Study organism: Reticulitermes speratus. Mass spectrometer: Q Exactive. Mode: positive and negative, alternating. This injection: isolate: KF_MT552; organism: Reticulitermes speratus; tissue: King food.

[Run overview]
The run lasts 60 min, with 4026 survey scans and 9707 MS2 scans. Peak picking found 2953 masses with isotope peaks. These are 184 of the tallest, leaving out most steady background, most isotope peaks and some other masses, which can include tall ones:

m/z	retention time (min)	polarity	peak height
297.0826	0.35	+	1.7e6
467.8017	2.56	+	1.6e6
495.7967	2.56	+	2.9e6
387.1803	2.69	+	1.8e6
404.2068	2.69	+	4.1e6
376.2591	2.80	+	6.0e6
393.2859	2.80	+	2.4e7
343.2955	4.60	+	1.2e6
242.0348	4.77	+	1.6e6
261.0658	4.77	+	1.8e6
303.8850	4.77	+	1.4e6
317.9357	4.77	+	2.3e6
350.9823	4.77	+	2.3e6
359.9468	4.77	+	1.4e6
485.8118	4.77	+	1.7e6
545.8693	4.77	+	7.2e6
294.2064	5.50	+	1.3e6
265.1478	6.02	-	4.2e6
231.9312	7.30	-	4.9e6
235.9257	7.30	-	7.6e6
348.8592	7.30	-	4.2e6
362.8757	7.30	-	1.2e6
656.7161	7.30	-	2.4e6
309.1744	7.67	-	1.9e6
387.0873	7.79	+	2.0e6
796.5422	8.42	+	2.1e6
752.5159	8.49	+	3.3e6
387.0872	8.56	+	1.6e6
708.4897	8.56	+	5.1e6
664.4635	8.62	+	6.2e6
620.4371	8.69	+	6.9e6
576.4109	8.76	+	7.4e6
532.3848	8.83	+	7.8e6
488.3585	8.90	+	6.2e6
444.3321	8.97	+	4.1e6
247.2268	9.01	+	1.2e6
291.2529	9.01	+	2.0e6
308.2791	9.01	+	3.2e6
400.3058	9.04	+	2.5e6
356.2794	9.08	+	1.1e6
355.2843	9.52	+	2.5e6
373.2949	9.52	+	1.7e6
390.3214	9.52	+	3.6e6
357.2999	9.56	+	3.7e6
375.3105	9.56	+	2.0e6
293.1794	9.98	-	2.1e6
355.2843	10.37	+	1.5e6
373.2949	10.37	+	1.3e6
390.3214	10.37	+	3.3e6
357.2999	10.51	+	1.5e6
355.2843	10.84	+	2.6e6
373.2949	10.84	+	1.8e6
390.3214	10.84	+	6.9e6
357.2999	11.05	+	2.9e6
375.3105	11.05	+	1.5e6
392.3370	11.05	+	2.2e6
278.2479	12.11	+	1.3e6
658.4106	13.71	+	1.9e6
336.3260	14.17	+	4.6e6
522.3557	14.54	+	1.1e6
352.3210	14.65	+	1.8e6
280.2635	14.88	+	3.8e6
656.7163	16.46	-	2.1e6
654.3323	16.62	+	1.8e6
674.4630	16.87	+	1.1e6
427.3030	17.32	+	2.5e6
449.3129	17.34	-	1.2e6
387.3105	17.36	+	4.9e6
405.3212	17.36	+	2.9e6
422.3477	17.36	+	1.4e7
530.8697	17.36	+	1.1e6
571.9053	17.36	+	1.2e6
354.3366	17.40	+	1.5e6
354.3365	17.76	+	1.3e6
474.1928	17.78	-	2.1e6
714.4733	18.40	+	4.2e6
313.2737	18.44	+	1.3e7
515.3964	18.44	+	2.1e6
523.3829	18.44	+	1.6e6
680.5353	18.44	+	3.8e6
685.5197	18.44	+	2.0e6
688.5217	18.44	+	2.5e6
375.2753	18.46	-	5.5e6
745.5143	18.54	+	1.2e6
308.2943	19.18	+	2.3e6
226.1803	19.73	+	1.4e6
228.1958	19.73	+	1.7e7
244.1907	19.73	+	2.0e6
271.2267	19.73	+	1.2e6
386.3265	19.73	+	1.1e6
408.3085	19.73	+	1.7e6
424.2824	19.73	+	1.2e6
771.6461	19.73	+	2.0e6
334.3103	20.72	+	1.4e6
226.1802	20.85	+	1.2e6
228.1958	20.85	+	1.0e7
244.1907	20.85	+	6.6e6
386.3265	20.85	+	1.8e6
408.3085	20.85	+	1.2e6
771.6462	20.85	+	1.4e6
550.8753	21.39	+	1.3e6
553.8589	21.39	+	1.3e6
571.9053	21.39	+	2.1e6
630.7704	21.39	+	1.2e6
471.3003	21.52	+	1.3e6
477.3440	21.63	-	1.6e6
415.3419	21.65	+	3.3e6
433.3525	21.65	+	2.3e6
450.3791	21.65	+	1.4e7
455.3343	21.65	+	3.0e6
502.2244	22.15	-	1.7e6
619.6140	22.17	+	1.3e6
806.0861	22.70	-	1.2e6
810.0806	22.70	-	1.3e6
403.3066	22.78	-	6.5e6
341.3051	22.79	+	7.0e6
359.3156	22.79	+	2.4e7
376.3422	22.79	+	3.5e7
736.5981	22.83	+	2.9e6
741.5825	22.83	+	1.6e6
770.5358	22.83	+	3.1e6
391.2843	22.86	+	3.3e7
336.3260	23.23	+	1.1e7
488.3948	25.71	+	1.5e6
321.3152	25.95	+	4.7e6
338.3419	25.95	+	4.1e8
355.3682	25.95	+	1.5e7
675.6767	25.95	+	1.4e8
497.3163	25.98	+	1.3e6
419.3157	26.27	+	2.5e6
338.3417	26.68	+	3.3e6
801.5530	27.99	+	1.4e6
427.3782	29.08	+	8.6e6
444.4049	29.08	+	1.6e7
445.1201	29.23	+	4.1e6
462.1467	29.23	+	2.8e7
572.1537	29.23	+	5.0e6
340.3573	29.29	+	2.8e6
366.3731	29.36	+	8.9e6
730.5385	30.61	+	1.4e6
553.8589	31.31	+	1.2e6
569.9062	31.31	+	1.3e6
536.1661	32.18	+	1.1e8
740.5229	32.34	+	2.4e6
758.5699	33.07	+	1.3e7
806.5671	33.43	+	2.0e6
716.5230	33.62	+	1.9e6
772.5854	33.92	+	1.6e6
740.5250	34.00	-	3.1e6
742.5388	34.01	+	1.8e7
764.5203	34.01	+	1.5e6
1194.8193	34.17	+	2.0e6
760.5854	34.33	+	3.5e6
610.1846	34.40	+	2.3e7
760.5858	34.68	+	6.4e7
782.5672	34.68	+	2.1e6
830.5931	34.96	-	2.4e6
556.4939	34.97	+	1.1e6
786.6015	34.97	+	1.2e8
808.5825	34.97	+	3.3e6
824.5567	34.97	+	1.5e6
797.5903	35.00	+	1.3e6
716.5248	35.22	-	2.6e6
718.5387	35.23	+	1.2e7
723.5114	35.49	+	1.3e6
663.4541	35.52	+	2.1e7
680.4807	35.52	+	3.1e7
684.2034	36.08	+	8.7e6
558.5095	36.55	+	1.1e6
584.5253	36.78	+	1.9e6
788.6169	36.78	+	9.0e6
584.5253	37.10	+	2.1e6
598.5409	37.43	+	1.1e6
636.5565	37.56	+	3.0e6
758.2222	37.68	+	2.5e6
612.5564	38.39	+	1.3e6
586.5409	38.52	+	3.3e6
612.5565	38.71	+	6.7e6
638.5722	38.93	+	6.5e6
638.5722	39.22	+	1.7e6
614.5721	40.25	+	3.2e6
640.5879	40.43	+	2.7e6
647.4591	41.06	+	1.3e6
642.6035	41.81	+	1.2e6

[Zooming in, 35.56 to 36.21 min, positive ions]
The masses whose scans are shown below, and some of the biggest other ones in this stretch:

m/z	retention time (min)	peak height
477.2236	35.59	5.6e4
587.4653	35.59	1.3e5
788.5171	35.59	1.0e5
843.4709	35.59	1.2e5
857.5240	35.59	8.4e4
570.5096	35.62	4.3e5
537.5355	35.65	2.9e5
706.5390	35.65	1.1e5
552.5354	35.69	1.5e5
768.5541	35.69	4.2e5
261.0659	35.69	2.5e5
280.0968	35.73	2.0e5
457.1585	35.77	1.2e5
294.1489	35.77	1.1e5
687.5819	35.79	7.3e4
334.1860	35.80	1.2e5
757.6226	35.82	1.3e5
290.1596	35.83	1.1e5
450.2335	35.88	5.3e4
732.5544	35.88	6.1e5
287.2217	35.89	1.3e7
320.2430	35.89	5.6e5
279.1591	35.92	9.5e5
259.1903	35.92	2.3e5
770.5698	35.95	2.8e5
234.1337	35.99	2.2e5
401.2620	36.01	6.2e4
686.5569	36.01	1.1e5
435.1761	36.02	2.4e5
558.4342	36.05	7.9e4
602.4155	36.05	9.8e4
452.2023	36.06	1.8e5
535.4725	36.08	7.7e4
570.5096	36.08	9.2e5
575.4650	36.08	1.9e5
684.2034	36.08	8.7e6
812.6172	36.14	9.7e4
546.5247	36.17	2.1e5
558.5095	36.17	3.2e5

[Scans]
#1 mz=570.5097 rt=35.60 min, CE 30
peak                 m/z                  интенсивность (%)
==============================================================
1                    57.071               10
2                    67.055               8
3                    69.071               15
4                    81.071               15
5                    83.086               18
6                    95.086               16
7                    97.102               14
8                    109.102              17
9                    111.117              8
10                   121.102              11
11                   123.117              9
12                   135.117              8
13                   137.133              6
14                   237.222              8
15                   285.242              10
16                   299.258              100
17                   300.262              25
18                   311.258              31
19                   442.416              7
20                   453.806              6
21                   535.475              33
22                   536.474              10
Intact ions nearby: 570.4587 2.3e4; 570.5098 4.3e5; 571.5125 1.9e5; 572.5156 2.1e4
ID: DG 15:0_16:1, C34H64O5, [M+NH4]+; diacylglycerol by its class-specific fragments.
Annotated peaks:
  57.071 C4H9+
  67.055 C5H7+
  69.071 C5H9+
  81.071 C6H9+
  83.086 C6H11+
  95.086 C7H11+
  97.102 C7H13+
  109.102 C8H13+
  111.117 C8H15+
  121.102 C9H13+
  123.117 C9H15+
  135.117 C10H15+
  137.133 C10H17+
  237.222 C16H29O+
  299.258 C18H35O3+
  535.475 C34H63O4+ loss of H2O + NH3

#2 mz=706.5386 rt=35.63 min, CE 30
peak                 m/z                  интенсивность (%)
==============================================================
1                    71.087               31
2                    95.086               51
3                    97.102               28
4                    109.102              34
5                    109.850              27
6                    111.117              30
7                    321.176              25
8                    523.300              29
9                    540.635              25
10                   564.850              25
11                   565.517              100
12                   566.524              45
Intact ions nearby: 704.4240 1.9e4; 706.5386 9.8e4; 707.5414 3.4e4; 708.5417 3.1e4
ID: [M+H]+ of PE 33:0, C38H76NO8P (rule-based lipid annotation). Sum composition; the individual chains are not resolved.
Annotated peaks:
  71.087 C5H11+
  95.086 C7H11+
  97.102 C7H13+
  109.102 C8H13+
  111.117 C8H15+

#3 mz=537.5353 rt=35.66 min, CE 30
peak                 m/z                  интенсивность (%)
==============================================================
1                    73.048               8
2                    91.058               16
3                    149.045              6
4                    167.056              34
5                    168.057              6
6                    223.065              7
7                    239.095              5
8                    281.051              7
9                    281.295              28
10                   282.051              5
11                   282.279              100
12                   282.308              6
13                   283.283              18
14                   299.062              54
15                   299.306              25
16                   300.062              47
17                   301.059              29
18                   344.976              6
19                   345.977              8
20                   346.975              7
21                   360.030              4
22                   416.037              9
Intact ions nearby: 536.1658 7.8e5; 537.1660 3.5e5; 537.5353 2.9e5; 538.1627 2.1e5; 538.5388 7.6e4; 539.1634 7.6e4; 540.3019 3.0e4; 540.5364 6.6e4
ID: Tentative composition C34H69N2O2+. The call may need more than this one scan. Much of the strong signal is not assigned to this ion. The spectrum may be mixed.

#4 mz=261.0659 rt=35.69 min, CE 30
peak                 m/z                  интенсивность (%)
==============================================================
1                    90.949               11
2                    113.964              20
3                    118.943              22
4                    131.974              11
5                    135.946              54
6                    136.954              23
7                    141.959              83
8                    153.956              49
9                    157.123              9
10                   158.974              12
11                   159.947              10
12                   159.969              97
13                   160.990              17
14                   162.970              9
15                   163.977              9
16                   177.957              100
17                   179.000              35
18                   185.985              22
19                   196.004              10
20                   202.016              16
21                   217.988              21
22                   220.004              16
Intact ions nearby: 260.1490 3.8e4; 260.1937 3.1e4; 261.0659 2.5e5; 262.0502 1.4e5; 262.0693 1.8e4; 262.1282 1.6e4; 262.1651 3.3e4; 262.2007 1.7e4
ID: Likely iron adduct ion: FeC9H19NO4+. Estimated probability 0.83.

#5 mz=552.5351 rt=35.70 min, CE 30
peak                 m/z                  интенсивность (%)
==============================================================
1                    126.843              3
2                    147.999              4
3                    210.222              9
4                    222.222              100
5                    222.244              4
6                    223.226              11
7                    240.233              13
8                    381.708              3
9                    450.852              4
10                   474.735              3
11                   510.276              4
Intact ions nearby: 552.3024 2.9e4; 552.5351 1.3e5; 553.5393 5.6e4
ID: Tentatively the lipid Cer 35:1;O2 (C35H69NO3, [M+H]+). Estimated probability 0.59.
Annotated peaks:
  210.222 C14H28N+
  222.222 C15H28N+
  240.233 C15H30NO+

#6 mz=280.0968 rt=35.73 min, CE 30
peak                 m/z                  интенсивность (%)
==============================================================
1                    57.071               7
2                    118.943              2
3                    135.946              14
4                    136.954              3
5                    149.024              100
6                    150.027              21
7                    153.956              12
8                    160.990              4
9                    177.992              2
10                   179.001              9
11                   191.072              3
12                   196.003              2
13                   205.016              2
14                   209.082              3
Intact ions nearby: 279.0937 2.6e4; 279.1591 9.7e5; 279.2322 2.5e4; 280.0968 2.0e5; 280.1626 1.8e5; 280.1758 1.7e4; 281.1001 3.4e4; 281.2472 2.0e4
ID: Tentative formulas, best first: C17H14NO3+ 0.50. Top candidate: [M+H]+ of C17H13NO3. The spectrum may be mixed.

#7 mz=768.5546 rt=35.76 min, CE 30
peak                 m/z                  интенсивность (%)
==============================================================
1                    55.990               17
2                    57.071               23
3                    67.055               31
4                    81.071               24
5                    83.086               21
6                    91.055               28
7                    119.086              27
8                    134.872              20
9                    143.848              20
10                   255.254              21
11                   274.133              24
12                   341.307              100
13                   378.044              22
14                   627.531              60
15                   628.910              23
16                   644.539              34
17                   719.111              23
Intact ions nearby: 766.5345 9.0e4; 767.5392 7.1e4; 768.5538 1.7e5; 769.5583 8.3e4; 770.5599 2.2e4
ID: C43H79NO8P+; most likely C43H78NO8P as [M+H]+. No structure assigned. Estimated probability 0.72.
Annotated peaks:
  57.071 C4H9+
  67.055 C5H7+
  81.071 C6H9+
  83.086 C6H11+
  91.055 C7H7+
  119.086 C9H11+
  341.307 C21H41O3+
  644.539 C37H75NO5P+

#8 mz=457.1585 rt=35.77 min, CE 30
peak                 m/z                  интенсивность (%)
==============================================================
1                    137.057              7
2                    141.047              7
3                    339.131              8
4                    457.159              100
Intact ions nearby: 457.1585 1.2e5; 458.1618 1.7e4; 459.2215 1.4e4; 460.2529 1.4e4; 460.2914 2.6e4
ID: C21H26N2NaO8+; most likely C21H26N2O8 as [M+Na]+. No structure assigned. Another ion of the same compound would help confirm this. Estimated probability 0.88.
Annotated peaks:
  137.057 C6H10NaO2+
  339.131 C16H21NO7+•
  457.159 precursor

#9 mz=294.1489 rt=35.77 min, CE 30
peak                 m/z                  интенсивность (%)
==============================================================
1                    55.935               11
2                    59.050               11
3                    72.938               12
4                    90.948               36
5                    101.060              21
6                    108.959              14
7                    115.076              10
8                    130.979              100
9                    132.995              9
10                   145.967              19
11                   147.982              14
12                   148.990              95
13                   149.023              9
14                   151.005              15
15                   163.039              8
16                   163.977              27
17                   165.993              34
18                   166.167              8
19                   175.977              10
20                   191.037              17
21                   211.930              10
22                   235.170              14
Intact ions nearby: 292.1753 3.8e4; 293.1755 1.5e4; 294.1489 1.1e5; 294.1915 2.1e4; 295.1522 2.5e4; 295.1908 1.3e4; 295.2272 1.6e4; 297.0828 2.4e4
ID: Likely iron adduct ion: FeC12H30O4+. Estimated probability 0.83.

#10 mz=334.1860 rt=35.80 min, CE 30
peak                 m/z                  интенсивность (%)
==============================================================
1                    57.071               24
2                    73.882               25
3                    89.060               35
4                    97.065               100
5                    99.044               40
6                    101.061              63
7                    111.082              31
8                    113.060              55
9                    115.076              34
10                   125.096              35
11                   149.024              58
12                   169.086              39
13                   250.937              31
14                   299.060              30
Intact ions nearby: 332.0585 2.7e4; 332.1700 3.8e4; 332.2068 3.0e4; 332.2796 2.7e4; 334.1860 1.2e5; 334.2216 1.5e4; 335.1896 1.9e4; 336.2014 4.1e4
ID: Unknown.

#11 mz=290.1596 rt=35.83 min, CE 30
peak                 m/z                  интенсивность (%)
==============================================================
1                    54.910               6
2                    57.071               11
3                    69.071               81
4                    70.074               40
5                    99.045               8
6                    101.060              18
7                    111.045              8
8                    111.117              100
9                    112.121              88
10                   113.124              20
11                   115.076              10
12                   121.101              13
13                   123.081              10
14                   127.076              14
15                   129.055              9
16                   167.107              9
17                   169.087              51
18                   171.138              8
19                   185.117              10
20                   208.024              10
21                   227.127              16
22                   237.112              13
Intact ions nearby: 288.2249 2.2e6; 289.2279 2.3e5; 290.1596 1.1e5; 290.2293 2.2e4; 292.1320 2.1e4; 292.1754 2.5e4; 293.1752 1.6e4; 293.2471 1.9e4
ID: Tentative composition C13H24NO6+. Estimated probability 0.64.
Annotated peaks:
  57.071 C4H9+
  69.071 C5H9+
  99.045 C5H7O2+
  101.060 C5H9O2+
  111.045 C6H7O2+
  111.117 C8H15+
  115.076 C6H11O2+
  121.101 C9H13+
  123.081 C8H11O+
  127.076 C7H11O2+
  129.055 C6H9O3+
  167.107 C10H15O2+
  169.087 C9H13O3+
  171.138 C10H19O2+
  185.117 C10H17O3+

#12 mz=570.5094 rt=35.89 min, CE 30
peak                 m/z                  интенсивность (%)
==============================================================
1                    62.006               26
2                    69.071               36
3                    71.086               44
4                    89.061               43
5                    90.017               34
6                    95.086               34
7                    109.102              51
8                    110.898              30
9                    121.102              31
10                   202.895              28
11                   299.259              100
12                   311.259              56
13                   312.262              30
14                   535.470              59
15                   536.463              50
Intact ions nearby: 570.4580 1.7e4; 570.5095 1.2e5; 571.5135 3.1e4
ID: C34H68NO5+; most likely C34H64O5 as [M+NH4]+. No structure assigned. Estimated probability 0.99. Likely class: Glycerolipids.
Annotated peaks:
  69.071 C5H9+
  71.086 C5H11+
  95.086 C7H11+
  109.102 C8H13+
  121.102 C9H13+
  299.259 C18H35O3+
  311.259 C19H35O3+

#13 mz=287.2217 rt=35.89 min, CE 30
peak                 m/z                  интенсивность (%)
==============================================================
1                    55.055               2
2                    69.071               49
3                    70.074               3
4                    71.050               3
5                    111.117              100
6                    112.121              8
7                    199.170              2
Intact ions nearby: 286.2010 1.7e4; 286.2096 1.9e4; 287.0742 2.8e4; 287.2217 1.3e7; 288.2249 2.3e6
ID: [M+H]+ of 2,2,4-Trimethyl-1,3-pentadienol diisobutyrate (C16H30O4); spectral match. CC(C)C(=O)OCC(C)(C)C(OC(=O)C(C)C)C(C)C.
Annotated peaks:
  55.055 C4H7+
  69.071 C5H9+
  71.050 C4H7O+ (piece *C(=O)C(C)C)
  111.117 C8H15+

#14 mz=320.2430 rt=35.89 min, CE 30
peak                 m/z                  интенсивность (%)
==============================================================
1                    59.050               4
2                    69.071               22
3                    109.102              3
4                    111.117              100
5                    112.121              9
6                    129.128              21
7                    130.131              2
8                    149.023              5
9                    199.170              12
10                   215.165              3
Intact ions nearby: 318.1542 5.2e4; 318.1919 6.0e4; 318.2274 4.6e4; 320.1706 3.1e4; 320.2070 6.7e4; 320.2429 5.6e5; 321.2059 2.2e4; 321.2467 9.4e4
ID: C16H34NO5+; most likely C16H30O5 as [M+NH4]+. No structure assigned. Estimated probability 0.96.
Annotated peaks:
  69.071 C5H9+
  111.117 C8H15+
  129.128 C8H17O+
  199.170 C12H23O2+

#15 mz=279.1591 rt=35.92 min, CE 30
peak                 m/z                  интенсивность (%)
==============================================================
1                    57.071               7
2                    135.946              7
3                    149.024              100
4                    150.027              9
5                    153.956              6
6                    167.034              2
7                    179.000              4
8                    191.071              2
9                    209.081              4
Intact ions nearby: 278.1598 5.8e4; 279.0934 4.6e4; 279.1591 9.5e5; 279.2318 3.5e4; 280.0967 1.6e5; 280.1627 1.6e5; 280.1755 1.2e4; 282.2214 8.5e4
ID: Tentatively Dibutyl phthalate, CCCCOC(=O)c1ccccc1C(=O)OCCCC or a related isomer (C16H22O4, [M+H]+). Estimated probability 0.54.
Annotated peaks:
  57.071 C4H9+
  149.024 C8H5O3+

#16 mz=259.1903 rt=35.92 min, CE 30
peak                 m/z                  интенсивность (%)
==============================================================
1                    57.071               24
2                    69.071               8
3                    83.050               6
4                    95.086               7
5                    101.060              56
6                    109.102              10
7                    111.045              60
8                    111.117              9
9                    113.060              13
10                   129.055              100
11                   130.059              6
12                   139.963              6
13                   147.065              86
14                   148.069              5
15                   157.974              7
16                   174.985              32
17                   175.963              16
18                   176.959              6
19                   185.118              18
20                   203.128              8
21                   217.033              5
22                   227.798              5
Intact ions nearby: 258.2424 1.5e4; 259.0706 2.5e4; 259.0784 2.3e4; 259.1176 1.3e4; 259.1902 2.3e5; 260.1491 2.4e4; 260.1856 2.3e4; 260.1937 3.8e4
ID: C14H27O4+; most likely C14H26O4 as [M+H]+. No structure assigned. Estimated probability 0.98.
Candidates for C14H26O4 [M+H]+, with the chance of each:
  Diisobutyl adipate, CC(C)COC(=O)CCCCC(=O)OCC(C)C 0.49
  dibutyladipate, CCCCOC(=O)CCCCC(=O)OCCCC 0.13
  something else 0.38
Annotated peaks:
  57.071 C4H9+
  69.071 C5H9+
  83.050 C5H7O+
  95.086 C7H11+
  101.060 C5H9O2+
  109.102 C8H13+
  111.045 C6H7O2+
  111.117 C8H15+
  113.060 C6H9O2+
  129.055 C6H9O3+
  147.065 C6H11O4+
  185.118 C10H17O3+ loss of C4H10O
  203.128 C10H19O4+ loss of C4H8

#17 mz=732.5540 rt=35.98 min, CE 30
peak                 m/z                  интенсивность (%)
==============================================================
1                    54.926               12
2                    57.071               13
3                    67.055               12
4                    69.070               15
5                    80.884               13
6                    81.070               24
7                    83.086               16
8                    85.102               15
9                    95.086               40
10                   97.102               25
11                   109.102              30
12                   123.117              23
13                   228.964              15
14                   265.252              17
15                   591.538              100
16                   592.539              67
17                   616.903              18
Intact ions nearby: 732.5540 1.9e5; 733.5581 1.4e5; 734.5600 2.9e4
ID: PE 35:1, C40H78NO8P, [M+H]+; phosphatidylethanolamine by its class-specific fragments.
Annotated peaks:
  57.071 C4H9+
  67.055 C5H7+
  69.070 C5H9+
  81.070 C6H9+
  83.086 C6H11+
  85.102 C6H13+
  95.086 C7H11+
  97.102 C7H13+
  109.102 C8H13+
  123.117 C9H15+
  265.252 C18H33O+
  591.538 C38H71O4+

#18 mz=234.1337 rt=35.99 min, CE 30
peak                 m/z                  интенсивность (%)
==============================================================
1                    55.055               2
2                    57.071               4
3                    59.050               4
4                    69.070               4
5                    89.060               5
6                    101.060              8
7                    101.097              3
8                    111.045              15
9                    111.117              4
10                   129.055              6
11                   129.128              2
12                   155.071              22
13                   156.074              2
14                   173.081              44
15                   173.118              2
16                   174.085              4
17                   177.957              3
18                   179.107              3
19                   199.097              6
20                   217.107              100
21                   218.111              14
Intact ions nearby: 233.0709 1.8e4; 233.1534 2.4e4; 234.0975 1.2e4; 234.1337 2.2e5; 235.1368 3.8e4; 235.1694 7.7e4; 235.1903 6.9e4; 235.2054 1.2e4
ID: Ion formula C10H20NO5+; adduct and structure open. Estimated probability 1.00.
Annotated peaks:
  89.060 C4H9O2+
  101.060 C5H9O2+
  111.045 C6H7O2+
  129.055 C6H9O3+
  155.071 C8H11O3+
  173.081 C8H13O4+ loss of C2H7NO
  199.097 C10H15O4+ loss of H2O + NH3
  217.107 C10H17O5+ loss of NH3

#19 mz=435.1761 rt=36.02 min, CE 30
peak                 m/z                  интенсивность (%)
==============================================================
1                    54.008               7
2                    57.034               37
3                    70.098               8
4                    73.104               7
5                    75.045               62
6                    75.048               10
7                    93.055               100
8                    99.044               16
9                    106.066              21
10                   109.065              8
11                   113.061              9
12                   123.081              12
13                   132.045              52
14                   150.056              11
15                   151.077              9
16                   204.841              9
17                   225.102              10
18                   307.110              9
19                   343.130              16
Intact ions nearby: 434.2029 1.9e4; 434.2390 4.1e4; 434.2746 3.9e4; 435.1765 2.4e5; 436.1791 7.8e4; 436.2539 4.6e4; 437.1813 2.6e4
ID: Tentative composition C21H27N2O8+. Estimated probability 0.63.
Candidates for C21H26N2O8 [M+H]+, with the chance of each:
  O=C(Nc1ccc(Cc2ccc(NC(=O)OCC(O)CO)cc2)cc1)OCC(O)CO (in silico) 0.18
  something else 0.82
Annotated peaks:
  57.034 C3H5O+
  75.045 C3H7O2+
  93.055 C3H9O3+
  99.044 C5H7O2+
  106.066 C7H8N+
  109.065 C7H9O+
  113.061 C6H9O2+
  123.081 C8H11O+
  132.045 C8H6NO+
  150.056 C8H8NO2+
  343.130 C18H19N2O5+ loss of C3H8O3

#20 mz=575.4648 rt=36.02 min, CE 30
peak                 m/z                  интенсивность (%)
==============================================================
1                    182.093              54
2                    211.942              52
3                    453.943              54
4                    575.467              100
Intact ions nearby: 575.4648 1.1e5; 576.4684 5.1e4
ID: Elutes with scan 12, and together they fit one molecule, C34H64O5, as [M+NH4]+ there and [M+Na]+ here. That would make the ion C34H64NaO5+.

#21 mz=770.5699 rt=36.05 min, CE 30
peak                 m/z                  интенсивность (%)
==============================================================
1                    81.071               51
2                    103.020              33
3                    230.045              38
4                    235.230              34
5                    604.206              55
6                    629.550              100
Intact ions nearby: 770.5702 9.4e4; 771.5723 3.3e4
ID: [M+H]+ of PE 38:3, C43H80NO8P (rule-based lipid annotation). Only the total of carbons and double bonds is known.
Annotated peaks:
  81.071 C6H9+
  230.045 C12H8NO4+

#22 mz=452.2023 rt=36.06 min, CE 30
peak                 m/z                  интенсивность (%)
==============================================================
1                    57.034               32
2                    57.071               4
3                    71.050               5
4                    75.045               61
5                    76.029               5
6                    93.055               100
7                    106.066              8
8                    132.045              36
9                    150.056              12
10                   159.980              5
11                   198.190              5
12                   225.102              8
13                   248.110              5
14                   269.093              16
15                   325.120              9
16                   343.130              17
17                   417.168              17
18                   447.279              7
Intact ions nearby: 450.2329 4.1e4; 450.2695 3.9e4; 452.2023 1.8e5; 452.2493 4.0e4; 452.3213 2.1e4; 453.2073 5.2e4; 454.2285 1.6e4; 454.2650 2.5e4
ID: C21H30N3O8+; most likely C21H26N2O8 as [M+NH4]+. No structure assigned. Estimated probability 0.94.
Candidates for C21H26N2O8 [M+NH4]+, with the chance of each:
  O=C(Nc1ccc(Cc2ccc(NC(=O)OCC(O)CO)cc2)cc1)OCC(O)CO (in silico) 0.21
  O=C(Nc1ccc(Cc2ccc(NC(=O)OC(CO)CO)cc2)cc1)OC(CO)CO 0.06
  something else 0.73
Annotated peaks:
  57.034 C3H5O+
  57.071 C4H9+
  71.050 C4H7O+
  75.045 C3H7O2+
  93.055 C3H9O3+
  106.066 C7H8N+
  132.045 C8H6NO+
  150.056 C8H8NO2+
  225.102 C14H13N2O+
  325.120 C18H17N2O4+
  343.130 C18H19N2O5+
  417.168 C21H25N2O7+ loss of H2O + NH3

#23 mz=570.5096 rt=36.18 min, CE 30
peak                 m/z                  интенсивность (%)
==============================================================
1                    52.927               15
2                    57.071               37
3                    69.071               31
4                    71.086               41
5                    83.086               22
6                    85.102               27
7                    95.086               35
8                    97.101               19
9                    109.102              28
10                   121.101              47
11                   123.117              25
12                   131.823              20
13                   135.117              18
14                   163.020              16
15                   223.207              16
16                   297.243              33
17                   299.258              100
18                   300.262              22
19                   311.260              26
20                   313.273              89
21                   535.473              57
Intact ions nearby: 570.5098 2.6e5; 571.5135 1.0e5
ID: [M+NH4]+ of DG 31:1, C34H64O5 (rule-based lipid annotation). Only the total of carbons and double bonds is known.
Annotated peaks:
  57.071 C4H9+
  69.071 C5H9+
  71.086 C5H11+
  83.086 C6H11+
  85.102 C6H13+
  95.086 C7H11+
  97.101 C7H13+
  109.102 C8H13+
  121.101 C9H13+
  123.117 C9H15+
  135.117 C10H15+
  223.207 C15H27O+
  297.243 C18H33O3+
  299.258 C18H35O3+
  535.473 C34H63O4+ loss of H2O + NH3

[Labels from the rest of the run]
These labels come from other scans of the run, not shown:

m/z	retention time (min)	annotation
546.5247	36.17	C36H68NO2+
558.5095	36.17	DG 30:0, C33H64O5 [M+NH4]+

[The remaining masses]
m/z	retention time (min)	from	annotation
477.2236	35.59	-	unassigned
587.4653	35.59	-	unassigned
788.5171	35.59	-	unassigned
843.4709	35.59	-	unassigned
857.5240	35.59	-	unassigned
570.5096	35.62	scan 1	DG 15:0_16:1, C34H64O5 [M+NH4]+
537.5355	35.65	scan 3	tentatively C34H69N2O2+ (the spectrum may be mixed)
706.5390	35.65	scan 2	PE 33:0, C38H76NO8P [M+H]+
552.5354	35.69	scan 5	tentatively Cer 35:1;O2, C35H69NO3 [M+H]+
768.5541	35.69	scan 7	probably C43H78NO8P [M+H]+
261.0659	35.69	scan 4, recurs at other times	probably an iron adduct ion (perhaps background, or a peak's tail)
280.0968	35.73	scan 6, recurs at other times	unassigned (perhaps background, or a peak's tail)
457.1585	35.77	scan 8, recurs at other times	probably C21H26N2O8 [M+Na]+ (perhaps background, or a peak's tail)
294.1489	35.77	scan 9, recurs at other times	probably an iron adduct ion (perhaps background, or a peak's tail)
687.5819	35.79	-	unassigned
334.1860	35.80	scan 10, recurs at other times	unassigned (perhaps background, or a peak's tail)
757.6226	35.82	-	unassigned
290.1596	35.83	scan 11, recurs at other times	tentatively C13H24NO6+ (perhaps background, or a peak's tail)
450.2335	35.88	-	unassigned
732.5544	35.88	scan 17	PE 35:1, C40H78NO8P [M+H]+
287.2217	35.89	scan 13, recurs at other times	putatively 2,2,4-Trimethyl-1,3-pentadienol diisobutyrate, C16H30O4 [M+H]+, usually a lab contaminant (perhaps background, or a peak's tail)
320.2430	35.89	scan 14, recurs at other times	probably C16H30O5 [M+NH4]+ (perhaps background, or a peak's tail)
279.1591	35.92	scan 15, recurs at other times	tentatively Dibutyl phthalate or an isomer, C16H22O4 [M+H]+, usually a lab contaminant (perhaps background, or a peak's tail)
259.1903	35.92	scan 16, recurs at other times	probably C14H26O4 [M+H]+ (perhaps background, or a peak's tail)
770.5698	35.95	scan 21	PE 38:3, C43H80NO8P [M+H]+
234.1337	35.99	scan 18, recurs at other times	C10H20NO5+ (perhaps background, or a peak's tail)
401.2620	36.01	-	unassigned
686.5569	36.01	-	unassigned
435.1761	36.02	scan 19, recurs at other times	tentatively C21H27N2O8+ (perhaps background, or a peak's tail)
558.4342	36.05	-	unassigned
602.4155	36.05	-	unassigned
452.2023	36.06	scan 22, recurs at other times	probably C21H26N2O8 [M+NH4]+ (perhaps background, or a peak's tail)
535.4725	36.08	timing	probably [M+H-H2O]+ of the molecule that gives 570.5096 (DG 31:1)
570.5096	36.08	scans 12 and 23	DG 31:1, C34H64O5 [M+NH4]+
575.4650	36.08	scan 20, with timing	probably [M+Na]+ of the molecule that gives 570.5096 (DG 31:1)
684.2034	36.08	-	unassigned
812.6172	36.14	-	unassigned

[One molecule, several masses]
- At 36.08 min, 3 masses probably come from one molecule, DG 31:1 (C34H64O5): 570.5096 [M+NH4]+, 575.4650 [M+Na]+ and 535.4725 [M+H-H2O]+.